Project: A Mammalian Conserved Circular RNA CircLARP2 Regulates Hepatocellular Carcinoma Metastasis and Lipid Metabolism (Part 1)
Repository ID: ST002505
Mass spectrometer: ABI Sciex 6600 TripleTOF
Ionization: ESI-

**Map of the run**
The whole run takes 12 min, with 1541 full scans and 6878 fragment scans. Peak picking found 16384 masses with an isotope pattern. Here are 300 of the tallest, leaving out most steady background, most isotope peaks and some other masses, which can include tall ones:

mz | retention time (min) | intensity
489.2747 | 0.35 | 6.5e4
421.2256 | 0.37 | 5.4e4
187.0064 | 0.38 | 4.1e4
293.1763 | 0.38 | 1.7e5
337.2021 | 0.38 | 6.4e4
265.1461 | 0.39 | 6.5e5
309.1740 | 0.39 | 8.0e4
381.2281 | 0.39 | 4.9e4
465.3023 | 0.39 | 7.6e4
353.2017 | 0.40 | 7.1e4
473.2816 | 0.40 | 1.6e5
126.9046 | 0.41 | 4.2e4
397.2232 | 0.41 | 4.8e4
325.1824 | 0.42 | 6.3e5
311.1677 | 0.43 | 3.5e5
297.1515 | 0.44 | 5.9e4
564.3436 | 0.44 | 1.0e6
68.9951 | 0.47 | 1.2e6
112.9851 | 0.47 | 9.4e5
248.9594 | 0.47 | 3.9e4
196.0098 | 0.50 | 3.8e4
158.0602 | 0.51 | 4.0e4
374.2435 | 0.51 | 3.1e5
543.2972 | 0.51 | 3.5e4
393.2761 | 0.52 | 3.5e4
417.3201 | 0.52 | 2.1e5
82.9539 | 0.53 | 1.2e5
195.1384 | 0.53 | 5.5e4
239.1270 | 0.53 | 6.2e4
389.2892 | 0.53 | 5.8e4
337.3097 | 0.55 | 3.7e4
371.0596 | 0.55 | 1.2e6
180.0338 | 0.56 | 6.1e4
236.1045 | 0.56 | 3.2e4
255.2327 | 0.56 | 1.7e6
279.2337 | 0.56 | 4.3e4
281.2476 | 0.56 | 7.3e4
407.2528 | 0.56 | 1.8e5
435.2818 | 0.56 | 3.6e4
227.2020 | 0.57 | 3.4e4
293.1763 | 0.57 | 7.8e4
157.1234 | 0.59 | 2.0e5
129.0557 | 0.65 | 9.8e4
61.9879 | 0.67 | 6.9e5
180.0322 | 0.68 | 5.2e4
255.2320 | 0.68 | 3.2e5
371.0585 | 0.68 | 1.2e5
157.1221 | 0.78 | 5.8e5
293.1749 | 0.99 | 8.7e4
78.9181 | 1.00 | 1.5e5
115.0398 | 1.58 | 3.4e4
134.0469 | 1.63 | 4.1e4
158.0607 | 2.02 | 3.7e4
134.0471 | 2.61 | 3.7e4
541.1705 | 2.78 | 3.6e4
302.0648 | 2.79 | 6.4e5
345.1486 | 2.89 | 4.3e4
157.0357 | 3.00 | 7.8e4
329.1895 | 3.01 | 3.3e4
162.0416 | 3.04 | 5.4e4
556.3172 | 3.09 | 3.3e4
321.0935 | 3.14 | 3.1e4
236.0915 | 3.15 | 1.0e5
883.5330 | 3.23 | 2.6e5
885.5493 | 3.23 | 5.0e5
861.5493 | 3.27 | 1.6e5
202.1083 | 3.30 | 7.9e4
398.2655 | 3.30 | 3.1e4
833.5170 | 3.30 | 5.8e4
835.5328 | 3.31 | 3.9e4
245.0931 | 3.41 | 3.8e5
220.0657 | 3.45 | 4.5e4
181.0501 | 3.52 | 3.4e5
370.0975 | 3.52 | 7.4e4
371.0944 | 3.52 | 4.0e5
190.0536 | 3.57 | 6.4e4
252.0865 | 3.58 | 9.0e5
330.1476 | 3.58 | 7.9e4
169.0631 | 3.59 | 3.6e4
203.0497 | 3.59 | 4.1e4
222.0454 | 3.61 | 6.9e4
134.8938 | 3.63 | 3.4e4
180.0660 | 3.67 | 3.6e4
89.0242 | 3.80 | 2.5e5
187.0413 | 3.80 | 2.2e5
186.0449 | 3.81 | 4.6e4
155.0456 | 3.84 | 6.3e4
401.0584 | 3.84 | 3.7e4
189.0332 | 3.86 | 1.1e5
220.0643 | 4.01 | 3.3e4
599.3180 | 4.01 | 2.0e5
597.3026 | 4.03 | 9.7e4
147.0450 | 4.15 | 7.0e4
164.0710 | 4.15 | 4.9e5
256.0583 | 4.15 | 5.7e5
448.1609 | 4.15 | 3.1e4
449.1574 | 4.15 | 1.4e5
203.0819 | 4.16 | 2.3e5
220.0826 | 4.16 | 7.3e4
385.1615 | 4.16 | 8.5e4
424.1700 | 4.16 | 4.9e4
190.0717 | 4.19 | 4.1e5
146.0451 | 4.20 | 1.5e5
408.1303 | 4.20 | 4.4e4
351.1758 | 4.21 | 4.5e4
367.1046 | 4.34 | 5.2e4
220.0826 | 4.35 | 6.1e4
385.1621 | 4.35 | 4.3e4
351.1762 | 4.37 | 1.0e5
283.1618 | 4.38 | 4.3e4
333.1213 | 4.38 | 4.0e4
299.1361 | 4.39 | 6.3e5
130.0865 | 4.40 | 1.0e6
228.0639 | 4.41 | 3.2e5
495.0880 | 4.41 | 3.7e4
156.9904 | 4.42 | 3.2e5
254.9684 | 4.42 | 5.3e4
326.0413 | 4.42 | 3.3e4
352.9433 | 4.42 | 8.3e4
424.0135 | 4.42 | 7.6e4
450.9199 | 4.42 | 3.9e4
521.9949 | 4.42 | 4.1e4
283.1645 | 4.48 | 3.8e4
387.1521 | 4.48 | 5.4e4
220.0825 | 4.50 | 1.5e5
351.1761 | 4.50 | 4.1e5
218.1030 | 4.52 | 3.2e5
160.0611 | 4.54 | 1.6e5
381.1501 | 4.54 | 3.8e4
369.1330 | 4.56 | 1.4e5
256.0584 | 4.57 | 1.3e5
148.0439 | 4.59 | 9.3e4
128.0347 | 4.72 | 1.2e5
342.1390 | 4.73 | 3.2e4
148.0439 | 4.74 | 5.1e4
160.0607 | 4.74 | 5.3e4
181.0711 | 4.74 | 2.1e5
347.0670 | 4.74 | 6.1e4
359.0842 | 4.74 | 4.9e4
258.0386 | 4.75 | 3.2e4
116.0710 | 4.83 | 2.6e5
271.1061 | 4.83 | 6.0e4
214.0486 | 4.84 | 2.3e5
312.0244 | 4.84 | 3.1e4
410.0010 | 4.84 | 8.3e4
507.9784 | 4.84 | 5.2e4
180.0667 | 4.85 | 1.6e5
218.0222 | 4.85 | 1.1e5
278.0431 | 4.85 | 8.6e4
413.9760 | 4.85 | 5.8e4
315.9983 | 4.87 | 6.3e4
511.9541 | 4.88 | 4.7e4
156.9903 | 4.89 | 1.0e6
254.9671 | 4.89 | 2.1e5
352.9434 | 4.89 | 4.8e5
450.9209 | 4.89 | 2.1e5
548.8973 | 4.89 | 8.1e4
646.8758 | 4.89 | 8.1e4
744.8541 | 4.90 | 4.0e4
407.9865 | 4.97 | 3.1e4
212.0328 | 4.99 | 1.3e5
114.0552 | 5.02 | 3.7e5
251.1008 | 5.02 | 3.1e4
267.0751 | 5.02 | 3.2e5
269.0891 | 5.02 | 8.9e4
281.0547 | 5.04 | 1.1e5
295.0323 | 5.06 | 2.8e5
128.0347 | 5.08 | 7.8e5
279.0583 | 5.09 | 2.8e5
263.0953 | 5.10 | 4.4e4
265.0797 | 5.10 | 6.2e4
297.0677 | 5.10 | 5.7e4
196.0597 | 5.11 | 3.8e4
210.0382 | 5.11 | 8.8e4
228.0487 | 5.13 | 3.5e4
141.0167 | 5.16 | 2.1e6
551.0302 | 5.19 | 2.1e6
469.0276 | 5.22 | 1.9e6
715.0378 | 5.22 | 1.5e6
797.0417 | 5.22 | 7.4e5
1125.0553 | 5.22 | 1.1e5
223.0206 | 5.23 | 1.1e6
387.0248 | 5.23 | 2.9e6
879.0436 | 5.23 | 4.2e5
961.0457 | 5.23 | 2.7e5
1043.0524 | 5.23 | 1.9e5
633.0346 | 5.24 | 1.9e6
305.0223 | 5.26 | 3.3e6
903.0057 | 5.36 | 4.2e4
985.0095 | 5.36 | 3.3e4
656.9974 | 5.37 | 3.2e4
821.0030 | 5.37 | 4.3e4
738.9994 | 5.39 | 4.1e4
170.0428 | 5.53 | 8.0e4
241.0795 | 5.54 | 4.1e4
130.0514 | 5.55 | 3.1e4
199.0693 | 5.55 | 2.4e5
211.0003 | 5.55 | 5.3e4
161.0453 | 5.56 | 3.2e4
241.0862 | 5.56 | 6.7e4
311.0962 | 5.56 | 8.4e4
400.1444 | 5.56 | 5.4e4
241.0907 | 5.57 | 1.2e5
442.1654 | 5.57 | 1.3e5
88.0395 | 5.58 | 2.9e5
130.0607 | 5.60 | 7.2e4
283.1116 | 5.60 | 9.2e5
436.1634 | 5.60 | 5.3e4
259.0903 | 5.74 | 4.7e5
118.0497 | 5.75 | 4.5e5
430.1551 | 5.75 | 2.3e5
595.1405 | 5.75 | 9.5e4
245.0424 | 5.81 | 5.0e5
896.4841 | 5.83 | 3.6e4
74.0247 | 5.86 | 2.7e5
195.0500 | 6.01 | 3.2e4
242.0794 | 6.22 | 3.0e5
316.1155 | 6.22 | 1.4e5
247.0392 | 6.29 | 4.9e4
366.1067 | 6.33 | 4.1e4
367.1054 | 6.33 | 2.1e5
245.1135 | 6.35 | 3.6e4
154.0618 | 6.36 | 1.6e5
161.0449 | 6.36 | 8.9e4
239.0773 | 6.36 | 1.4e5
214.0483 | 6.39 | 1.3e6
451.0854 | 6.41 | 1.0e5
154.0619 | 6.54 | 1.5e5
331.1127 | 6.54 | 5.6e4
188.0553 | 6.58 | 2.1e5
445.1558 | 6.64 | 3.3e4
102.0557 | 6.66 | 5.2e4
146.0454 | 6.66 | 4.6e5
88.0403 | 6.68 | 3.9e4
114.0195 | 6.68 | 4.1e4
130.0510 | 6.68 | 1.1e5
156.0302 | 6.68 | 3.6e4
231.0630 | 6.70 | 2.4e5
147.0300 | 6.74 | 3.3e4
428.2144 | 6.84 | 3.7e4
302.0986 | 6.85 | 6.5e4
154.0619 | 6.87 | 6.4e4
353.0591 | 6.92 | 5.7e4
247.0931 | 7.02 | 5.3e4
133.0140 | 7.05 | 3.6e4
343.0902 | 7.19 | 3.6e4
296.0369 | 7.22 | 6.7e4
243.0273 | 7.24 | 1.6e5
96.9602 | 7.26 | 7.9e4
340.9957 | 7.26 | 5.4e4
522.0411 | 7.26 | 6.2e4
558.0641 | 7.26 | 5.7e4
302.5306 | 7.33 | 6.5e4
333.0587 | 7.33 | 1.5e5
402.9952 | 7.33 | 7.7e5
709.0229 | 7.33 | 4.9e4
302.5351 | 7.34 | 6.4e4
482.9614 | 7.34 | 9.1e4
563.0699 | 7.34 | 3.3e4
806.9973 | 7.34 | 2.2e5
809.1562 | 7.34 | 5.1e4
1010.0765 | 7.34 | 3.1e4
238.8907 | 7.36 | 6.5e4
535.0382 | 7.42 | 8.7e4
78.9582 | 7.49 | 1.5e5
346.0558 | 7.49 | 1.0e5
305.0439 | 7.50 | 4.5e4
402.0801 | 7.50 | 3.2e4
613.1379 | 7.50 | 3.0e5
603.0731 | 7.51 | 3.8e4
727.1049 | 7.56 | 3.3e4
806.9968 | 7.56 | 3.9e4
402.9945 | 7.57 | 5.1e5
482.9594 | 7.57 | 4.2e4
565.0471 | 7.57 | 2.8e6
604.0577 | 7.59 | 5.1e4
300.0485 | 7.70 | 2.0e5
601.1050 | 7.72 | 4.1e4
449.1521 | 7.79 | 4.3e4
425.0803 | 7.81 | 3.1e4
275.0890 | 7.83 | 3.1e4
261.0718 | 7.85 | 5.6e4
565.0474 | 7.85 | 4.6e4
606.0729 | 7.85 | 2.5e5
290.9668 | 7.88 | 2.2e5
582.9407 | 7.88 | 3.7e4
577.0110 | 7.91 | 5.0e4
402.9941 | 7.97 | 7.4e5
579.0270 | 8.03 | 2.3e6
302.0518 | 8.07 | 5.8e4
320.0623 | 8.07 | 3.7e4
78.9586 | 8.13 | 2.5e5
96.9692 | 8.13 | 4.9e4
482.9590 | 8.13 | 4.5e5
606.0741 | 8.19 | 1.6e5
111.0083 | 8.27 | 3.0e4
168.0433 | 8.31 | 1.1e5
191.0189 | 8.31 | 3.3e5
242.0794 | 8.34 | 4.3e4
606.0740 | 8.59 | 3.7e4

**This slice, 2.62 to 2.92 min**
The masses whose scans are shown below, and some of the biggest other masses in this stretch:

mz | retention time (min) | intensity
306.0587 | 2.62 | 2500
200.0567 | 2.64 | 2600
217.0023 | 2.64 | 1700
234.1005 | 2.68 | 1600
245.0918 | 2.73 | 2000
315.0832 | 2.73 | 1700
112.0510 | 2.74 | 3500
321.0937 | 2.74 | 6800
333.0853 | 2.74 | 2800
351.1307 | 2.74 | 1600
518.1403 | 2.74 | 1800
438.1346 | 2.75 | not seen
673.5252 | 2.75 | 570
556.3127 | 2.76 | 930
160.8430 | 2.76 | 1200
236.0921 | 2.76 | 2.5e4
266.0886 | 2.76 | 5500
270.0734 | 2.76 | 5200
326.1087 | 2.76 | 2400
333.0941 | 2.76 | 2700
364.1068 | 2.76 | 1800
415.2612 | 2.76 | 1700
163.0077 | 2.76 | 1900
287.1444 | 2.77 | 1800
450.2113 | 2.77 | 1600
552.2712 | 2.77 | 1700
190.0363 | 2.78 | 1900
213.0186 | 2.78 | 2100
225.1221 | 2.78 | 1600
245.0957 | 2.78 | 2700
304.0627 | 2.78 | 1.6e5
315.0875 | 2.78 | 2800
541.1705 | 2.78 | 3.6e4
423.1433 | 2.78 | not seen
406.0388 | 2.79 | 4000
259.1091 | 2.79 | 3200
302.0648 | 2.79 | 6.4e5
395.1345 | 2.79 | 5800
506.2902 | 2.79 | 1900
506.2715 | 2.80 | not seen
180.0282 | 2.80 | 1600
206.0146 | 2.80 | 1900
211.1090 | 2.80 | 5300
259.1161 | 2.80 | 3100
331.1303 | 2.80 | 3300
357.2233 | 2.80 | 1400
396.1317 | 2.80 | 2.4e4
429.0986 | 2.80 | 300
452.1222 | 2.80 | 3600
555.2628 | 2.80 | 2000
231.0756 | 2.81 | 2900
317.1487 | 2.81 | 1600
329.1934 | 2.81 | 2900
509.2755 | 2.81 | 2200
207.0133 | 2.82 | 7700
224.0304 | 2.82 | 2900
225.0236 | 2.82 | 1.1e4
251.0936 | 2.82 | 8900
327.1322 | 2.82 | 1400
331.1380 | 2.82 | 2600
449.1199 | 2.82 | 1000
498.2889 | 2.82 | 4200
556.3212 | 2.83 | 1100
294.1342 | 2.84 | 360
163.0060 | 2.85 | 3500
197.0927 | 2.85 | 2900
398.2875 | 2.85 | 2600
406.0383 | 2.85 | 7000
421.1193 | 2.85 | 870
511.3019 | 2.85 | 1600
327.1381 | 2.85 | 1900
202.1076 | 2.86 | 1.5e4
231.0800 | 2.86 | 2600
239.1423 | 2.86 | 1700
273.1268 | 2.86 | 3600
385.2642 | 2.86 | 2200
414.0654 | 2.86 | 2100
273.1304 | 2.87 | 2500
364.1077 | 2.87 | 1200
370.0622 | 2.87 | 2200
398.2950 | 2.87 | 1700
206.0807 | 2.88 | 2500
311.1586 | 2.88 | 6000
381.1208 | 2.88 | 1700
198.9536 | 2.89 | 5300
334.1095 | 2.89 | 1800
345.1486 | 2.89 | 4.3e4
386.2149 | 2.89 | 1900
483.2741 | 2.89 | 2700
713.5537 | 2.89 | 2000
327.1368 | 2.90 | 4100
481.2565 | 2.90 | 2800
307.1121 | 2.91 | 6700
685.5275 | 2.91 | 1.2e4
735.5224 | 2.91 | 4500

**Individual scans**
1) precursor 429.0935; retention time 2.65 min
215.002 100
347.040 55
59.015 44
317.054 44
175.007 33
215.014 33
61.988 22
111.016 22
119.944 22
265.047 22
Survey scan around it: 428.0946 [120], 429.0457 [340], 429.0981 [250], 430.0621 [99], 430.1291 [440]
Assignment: Fragments with one fitting formula: 59.015 C2H3O2-.

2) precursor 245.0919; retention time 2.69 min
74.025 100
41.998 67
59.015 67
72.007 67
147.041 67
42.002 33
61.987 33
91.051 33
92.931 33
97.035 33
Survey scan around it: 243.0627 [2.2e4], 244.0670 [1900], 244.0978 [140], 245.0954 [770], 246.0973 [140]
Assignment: Tentative composition C13H13N2O3-. A better scan would help confirm this.
Peak formulas, by exact mass:
m/z 41.998 CNO-
m/z 59.015 C2H3O2-
m/z 74.025 C2H4NO2-
m/z 91.051 C2H7N2O2-

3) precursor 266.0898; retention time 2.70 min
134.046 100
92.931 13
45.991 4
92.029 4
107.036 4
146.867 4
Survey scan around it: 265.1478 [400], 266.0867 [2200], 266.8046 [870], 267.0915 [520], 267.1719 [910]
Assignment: Likely Adenosine, Nc1ncnc2c1ncn2C1OC(CO)C(O)C1O (C10H13N5O4, [M-H]-).
Possible structures for C10H13N5O4 [M-H]- (probability):
Adenosine, Nc1ncnc2c1ncn2C1OC(CO)C(O)C1O, p=77%
other, p=23%

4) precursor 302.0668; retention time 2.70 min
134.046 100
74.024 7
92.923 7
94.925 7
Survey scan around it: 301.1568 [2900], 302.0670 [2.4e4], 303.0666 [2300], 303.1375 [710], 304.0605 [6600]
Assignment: Comes out with scan 3, and together they fit one molecule, C10H13N5O4, as [M-H]- there and [M+Cl]- here. Likely Adenosine, Nc1ncnc2c1ncn2C1OC(CO)C(O)C1O (C10H13N5O4, [M+Cl]-).
Peak formulas, by exact mass:
m/z 74.024 C2H4NO2-
Possible structures for C10H13N5O4 [M+Cl]- (probability):
Adenosine, Nc1ncnc2c1ncn2C1OC(CO)C(O)C1O, p=82%
other, p=18%

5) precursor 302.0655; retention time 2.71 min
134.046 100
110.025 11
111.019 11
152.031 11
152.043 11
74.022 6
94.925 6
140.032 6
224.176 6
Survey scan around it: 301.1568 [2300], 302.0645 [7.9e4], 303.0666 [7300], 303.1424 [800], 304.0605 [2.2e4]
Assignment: Elutes with scan 3, and together they fit one molecule, C10H13N5O4, as [M-H]- there and [M+Cl]- here. [M+Cl]- of C10H13N5O4; probably Adenosine, Nc1ncnc2c1ncn2C1OC(CO)C(O)C1O or a near isomer.
Peak formulas, by exact mass:
m/z 110.025 C5H4NO2-
m/z 111.019 C4H3N2O2-
Possible structures for C10H13N5O4 [M+Cl]- (probability):
Adenosine, Nc1ncnc2c1ncn2C1OC(CO)C(O)C1O, p=29%
other, p=71%

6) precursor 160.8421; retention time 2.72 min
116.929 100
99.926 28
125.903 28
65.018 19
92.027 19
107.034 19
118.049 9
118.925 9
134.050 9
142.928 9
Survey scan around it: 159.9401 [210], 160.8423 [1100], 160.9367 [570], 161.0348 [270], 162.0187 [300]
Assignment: Likely inorganic or metal-containing ion. A better scan would help confirm this.

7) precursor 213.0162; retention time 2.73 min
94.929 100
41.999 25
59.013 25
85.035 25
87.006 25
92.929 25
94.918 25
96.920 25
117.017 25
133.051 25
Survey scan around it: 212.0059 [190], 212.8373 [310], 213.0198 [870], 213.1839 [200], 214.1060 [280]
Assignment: Losses from the precursor: HPO3 to 133.051. Fragments with one fitting formula: 59.013 C2H3O2-.

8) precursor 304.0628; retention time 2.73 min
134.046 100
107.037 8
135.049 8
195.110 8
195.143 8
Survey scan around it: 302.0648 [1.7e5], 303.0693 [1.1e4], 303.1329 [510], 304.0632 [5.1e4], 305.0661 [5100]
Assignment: [M+Cl]- of C10H13N5O4; probably Adenosine, Nc1ncnc2c1ncn2C1OC(CO)C(O)C1O or a near isomer. The selected precursor is its M+2 isotope peak.

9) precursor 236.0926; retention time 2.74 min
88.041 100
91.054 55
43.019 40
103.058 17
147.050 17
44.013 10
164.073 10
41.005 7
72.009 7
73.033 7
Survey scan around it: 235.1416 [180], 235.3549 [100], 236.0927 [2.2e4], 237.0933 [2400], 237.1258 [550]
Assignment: C12H15NO4, seen as [M-H]-. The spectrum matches N-lactoyl-phenylalanine, CC(O)C(=O)NC(Cc1ccccc1)C(=O)O (MSI level 2). A positional isomer or stereoisomer could give the same spectrum. Compound class: Organic acids and derivatives > Carboxylic acids and derivatives.
Peak formulas, by exact mass:
m/z 41.005 C2HO-
m/z 43.019 C2H3O-
m/z 44.013 CH2NO-
m/z 72.009 C2H2NO2-
m/z 88.041 C3H6NO2-
m/z 91.054 C7H7- from *Cc1ccccc1
m/z 164.073 C9H10NO2- from *NC(Cc1ccccc1)C(=O)O

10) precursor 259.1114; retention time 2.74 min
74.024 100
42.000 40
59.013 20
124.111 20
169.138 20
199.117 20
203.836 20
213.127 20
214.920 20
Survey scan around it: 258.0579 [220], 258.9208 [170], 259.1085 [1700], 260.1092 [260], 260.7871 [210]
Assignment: Fragments with one fitting formula: 74.024 C2H4NO2-, 59.013 C2H3O2-. Commonly read as 74.024 (glycinate), though other structures fit. Tentative formulas, best first: C11H19N2O3S-, score 0.11; C14H15N2O3-, score 0.08.

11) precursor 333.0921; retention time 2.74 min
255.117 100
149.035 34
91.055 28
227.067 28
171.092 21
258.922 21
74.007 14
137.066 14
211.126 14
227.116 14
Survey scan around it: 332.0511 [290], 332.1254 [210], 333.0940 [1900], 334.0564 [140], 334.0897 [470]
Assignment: Ion formula C16H17N2O4S-; adduct and structure open. A better scan would help confirm this. Some main peaks are unassigned, so the spectrum may be mixed.

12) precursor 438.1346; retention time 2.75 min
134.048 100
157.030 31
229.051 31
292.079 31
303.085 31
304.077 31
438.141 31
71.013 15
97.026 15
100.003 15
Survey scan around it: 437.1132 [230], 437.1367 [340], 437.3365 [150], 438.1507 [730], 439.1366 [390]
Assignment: Losses from the precursor: C6H10O4 to 292.079. Fragments with one fitting formula: 100.003 C3H2NO3-, 71.013 C3H3O2-.

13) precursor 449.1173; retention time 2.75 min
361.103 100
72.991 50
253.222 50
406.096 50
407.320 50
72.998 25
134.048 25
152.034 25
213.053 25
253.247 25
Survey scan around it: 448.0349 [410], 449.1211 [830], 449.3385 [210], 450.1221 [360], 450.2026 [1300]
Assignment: Unassigned.

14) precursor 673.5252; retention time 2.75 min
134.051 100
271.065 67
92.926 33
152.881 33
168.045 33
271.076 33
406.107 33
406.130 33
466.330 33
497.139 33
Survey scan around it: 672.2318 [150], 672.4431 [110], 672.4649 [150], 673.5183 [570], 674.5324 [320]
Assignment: Ion formula C37H74N2O6P-; adduct and structure open. A better scan would help confirm this.

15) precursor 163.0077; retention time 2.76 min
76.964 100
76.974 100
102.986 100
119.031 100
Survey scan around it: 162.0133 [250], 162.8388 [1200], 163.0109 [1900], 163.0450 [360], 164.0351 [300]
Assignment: Likely inorganic or metal-containing ion.

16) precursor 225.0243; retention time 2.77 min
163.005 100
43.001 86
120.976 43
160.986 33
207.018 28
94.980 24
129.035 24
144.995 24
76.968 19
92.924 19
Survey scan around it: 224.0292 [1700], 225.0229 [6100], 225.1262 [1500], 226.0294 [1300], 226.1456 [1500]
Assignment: No confident match or formula.

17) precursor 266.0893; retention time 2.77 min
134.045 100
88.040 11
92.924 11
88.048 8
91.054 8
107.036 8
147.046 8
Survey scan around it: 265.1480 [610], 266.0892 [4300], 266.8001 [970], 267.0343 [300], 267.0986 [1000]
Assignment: Likely Adenosine, Nc1ncnc2c1ncn2C1OC(CO)C(O)C1O (C10H13N5O4, [M-H]-).
Peak formulas, by exact mass:
m/z 88.040 C3H6NO2-
m/z 91.054 C7H7-
Possible structures for C10H13N5O4 [M-H]- (probability):
Adenosine, Nc1ncnc2c1ncn2C1OC(CO)C(O)C1O, p=75%
other, p=25%

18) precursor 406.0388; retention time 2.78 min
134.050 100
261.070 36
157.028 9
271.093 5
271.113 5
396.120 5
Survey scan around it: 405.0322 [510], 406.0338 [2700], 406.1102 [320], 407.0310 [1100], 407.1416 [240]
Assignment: Tentative formulas, best first: C10H17NO14P-, score 0.15.

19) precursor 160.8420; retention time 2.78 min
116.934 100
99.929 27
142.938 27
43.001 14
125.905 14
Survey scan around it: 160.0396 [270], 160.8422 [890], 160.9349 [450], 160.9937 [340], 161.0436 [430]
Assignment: Likely inorganic or metal-containing ion. A better scan would help confirm this. The spectrum may be mixed.

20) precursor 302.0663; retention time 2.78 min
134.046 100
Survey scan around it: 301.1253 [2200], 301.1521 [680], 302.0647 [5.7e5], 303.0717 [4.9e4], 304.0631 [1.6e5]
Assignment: Comes out with scan 3, and together they fit one molecule, C10H13N5O4, as [M-H]- there and [M+Cl]- here. Likely Adenosine, Nc1ncnc2c1ncn2C1OC(CO)C(O)C1O (C10H13N5O4, [M+Cl]-).
Possible structures for C10H13N5O4 [M+Cl]- (probability):
Adenosine, Nc1ncnc2c1ncn2C1OC(CO)C(O)C1O, p=82%
other, p=18%

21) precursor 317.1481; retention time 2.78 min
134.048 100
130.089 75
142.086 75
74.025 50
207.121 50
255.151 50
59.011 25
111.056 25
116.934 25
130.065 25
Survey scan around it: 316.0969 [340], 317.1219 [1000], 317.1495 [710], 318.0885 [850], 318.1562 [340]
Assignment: Fragments with one fitting formula: 130.089 C6H12NO2-, 74.025 C2H4NO2-. Commonly read as 74.025 (glycinate), though other structures fit. The spectrum may be mixed.

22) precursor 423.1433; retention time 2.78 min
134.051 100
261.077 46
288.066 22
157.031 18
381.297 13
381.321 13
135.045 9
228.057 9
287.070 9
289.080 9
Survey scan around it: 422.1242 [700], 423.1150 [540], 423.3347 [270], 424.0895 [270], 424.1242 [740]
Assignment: Tentative formulas, best first: C16H27N2O9S-, score 0.13.

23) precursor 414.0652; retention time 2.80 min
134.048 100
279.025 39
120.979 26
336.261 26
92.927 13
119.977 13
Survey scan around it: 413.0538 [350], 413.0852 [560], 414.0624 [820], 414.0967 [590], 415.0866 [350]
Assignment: Tentative formulas, best first: C12H20N3O9S2-, score 0.11.

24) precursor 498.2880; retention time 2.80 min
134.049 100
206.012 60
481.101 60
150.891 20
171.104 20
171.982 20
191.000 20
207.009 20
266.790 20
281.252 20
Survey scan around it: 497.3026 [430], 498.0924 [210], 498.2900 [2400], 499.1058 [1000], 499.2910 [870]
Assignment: Tentative composition C26H44NO6S-. A better scan would help confirm this.

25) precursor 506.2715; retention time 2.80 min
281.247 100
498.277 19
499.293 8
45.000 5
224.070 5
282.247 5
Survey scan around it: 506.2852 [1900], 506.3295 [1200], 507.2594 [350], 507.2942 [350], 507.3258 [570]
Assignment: Tentative formulas, best first: C20H45NO11P-, score 0.11.

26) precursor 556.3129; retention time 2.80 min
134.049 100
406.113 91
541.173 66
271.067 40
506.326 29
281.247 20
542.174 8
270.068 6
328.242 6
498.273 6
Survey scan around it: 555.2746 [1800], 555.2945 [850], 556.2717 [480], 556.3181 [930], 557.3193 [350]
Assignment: Ion formula C26H52ClNO7P-; adduct and structure open. A better scan would help confirm this. The spectrum may be mixed.

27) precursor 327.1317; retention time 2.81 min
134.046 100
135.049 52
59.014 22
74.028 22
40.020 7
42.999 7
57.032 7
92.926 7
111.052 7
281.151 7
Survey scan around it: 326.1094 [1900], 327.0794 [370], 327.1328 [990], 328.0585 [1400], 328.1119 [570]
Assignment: Fragments with one fitting formula: 59.014 C2H3O2-, 40.020 C2H2N-.

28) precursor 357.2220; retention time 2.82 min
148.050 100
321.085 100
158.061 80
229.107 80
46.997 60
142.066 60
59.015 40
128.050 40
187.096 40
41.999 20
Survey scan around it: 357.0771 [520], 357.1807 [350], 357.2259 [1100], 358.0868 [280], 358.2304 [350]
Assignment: Fragments with one fitting formula: 59.015 C2H3O2-.

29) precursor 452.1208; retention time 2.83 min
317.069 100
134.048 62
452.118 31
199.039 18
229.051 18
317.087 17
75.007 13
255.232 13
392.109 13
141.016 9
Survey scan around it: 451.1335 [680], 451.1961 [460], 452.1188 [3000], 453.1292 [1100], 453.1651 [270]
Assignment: Not annotated.

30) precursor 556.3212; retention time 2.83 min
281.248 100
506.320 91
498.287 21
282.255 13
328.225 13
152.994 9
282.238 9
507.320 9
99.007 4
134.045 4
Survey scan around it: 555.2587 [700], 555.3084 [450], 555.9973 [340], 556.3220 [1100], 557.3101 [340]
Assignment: Tentatively the lipid LPC 18:1 (C26H52NO7P, [M+Cl]-). A better scan would help confirm this.
Peak formulas, by exact mass:
m/z 134.045 C4H8NO4-
m/z 281.248 C18H33O2-
m/z 328.225 C14H35NO5P-

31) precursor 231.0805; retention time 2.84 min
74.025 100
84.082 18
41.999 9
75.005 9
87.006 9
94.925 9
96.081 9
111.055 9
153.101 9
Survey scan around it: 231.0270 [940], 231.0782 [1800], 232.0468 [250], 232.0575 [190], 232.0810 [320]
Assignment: Ion C9H15N2O3S-, likely [M-H]- of C9H16N2O3S; structure open. Likely class: Carboxylic acids and derivatives.
Peak formulas, by exact mass:
m/z 41.999 CNO-
m/z 74.025 C2H4NO2-
m/z 84.082 C5H10N-
m/z 96.081 C6H10N-
Possible structures for C9H16N2O3S [M-H]- (probability):
CCCC1NC(C(=O)NCC(=O)O)CS1 (in silico), p=9%
CC(C)C1NC(C(=O)NCC(=O)O)CS1 (in silico), p=5%
CC1NC(C(=O)NCC(=O)O)C(C)(C)S1 (in silico), p=3%
other, p=83%

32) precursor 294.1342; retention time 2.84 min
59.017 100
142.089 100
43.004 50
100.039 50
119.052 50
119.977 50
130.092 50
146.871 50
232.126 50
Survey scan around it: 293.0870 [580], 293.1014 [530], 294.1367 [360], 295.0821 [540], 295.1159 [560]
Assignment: Tentative composition C15H20NO5-. A better scan would help confirm this. Some main peaks are unassigned, so the spectrum may be mixed. The spectrum may be mixed.

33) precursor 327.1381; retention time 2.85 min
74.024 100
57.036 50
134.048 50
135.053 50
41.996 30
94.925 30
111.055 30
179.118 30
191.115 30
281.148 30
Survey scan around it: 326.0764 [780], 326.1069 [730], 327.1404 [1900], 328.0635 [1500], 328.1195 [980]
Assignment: Fragments with one fitting formula: 74.024 C2H4NO2-, 57.036 C3H5O-. Commonly read as 74.024 (glycinate), though other structures fit. Tentative formulas, best first: C15H23N2O4S-, score 0.11.

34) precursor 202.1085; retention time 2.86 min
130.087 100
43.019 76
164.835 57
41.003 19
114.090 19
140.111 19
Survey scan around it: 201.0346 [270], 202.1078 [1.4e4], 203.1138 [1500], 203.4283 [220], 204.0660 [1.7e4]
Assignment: Ion formula C9H16NO4-; adduct and structure open. Likely class: Carboxylic acids and derivatives.
Peak formulas, by exact mass:
m/z 41.003 C2HO-
m/z 43.019 C2H3O-
m/z 130.087 C6H12NO2- loss of C3H4O2

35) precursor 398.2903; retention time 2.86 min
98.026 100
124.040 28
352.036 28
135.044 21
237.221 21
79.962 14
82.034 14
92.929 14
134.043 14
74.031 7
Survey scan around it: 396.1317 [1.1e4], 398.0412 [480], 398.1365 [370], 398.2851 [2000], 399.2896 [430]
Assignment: Tentatively the lipid Cer 22:2;O4 (C22H41NO5, [M-H]-).
Peak formulas, by exact mass:
m/z 98.026 C4H4NO2-
m/z 124.040 C6H6NO2-
m/z 135.044 C8H7O2-
m/z 237.221 C16H29O-

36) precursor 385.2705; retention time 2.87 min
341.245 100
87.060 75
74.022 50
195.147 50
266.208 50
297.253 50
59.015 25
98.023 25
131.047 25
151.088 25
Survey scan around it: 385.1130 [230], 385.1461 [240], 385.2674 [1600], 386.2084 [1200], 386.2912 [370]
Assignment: Tentative composition C20H37N2O5-. A better scan would help confirm this. The spectrum may be mixed.

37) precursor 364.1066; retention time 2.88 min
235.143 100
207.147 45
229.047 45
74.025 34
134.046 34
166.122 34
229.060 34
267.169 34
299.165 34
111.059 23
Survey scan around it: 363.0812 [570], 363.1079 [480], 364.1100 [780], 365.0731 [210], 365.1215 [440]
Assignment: Fragments with one fitting formula: 74.025 C2H4NO2-. Commonly read as 74.025 (glycinate), though other structures fit.

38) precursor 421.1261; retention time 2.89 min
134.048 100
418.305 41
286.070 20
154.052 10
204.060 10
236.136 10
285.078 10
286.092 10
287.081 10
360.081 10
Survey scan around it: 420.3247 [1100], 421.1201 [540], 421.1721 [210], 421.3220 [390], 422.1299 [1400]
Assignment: Tentative composition C21H22FO8-. This ion alone may not settle the call. Some main peaks are unassigned, so the spectrum may be mixed.

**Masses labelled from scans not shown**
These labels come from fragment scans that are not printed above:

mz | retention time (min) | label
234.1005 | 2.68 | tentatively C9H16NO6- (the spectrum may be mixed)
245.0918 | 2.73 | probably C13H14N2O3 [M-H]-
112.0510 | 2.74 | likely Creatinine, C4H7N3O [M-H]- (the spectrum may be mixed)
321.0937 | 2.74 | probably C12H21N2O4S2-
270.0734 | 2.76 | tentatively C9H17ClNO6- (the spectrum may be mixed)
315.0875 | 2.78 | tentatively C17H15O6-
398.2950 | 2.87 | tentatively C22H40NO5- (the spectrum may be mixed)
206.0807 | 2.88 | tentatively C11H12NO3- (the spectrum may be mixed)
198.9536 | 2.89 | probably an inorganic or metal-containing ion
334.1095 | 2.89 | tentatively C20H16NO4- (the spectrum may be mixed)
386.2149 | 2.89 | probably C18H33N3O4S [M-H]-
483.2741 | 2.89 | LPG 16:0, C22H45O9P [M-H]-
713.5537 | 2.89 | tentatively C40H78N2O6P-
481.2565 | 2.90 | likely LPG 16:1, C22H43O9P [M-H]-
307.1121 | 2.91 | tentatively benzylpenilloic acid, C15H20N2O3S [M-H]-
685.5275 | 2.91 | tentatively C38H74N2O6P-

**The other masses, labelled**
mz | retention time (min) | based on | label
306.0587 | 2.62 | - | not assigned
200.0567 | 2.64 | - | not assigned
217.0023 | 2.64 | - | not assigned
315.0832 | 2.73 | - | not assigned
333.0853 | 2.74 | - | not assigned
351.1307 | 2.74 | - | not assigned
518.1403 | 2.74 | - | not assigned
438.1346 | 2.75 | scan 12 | not assigned
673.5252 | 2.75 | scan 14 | probably C37H74N2O6P-
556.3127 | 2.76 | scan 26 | probably C26H52ClNO7P- (the spectrum may be mixed)
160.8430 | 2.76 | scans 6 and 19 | probably an inorganic or metal-containing ion
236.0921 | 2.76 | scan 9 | putatively N-lactoyl-phenylalanine, C12H15NO4 [M-H]-
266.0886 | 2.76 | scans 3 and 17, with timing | probably [M-H]- of the molecule that gives 302.0648 (likely Adenosine)
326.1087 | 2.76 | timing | probably [M+CH3COO]- of the molecule that gives 302.0648 (likely Adenosine)
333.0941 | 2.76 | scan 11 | probably C16H17N2O4S- (the spectrum may be mixed)
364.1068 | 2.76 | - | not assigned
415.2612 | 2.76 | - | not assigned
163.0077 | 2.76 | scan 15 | probably an inorganic or metal-containing ion
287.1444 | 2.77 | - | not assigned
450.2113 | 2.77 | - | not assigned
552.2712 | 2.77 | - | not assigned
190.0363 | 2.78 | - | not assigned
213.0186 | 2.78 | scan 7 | not assigned
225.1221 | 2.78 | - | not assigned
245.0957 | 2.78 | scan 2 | tentatively C13H13N2O3-
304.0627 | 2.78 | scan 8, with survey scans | probably an isotope peak of 302.0648
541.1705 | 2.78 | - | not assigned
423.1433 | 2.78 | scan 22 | not assigned
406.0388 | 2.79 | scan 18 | not assigned
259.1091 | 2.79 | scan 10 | not assigned
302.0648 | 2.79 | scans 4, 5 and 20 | likely Adenosine, C10H13N5O4 [M+Cl]-
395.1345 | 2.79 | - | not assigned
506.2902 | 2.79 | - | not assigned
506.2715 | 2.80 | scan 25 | not assigned
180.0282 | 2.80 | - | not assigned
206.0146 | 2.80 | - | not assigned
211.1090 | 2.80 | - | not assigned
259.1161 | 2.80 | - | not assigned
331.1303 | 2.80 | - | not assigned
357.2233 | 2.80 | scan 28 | not assigned
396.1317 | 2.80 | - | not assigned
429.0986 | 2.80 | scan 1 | not assigned
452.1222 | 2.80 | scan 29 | not assigned
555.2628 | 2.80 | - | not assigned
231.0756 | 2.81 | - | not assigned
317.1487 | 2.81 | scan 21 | not assigned
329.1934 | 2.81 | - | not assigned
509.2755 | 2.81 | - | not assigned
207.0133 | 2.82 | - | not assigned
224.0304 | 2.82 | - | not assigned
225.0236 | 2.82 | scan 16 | not assigned
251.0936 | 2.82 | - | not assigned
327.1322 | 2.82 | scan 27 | not assigned
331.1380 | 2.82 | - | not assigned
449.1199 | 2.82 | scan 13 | not assigned
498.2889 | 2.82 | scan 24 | tentatively C26H44NO6S-
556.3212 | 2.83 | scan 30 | tentatively LPC 18:1, C26H52NO7P [M+Cl]-
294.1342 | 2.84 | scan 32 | tentatively C15H20NO5- (the spectrum may be mixed)
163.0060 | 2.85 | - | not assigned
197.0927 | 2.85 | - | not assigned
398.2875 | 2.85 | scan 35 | tentatively Cer 22:2;O4, C22H41NO5 [M-H]-
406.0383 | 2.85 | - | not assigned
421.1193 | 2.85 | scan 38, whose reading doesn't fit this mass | not assigned
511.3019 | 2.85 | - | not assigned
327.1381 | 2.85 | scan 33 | not assigned
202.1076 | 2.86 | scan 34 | C9H16NO4-
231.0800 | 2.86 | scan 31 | probably C9H16N2O3S [M-H]-
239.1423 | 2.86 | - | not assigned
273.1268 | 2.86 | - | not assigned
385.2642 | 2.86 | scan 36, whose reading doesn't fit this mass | not assigned
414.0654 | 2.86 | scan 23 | not assigned
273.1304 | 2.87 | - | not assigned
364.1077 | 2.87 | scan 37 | not assigned
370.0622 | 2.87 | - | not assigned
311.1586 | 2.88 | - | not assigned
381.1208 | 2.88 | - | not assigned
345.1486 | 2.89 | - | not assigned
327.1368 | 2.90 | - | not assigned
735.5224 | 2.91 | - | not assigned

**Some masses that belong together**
- At 2.79 min, 3 masses probably come from one molecule, likely Adenosine (C10H13N5O4): 302.0648 [M+Cl]-, 266.0886 [M-H]- and 326.1087 [M+CH3COO]-.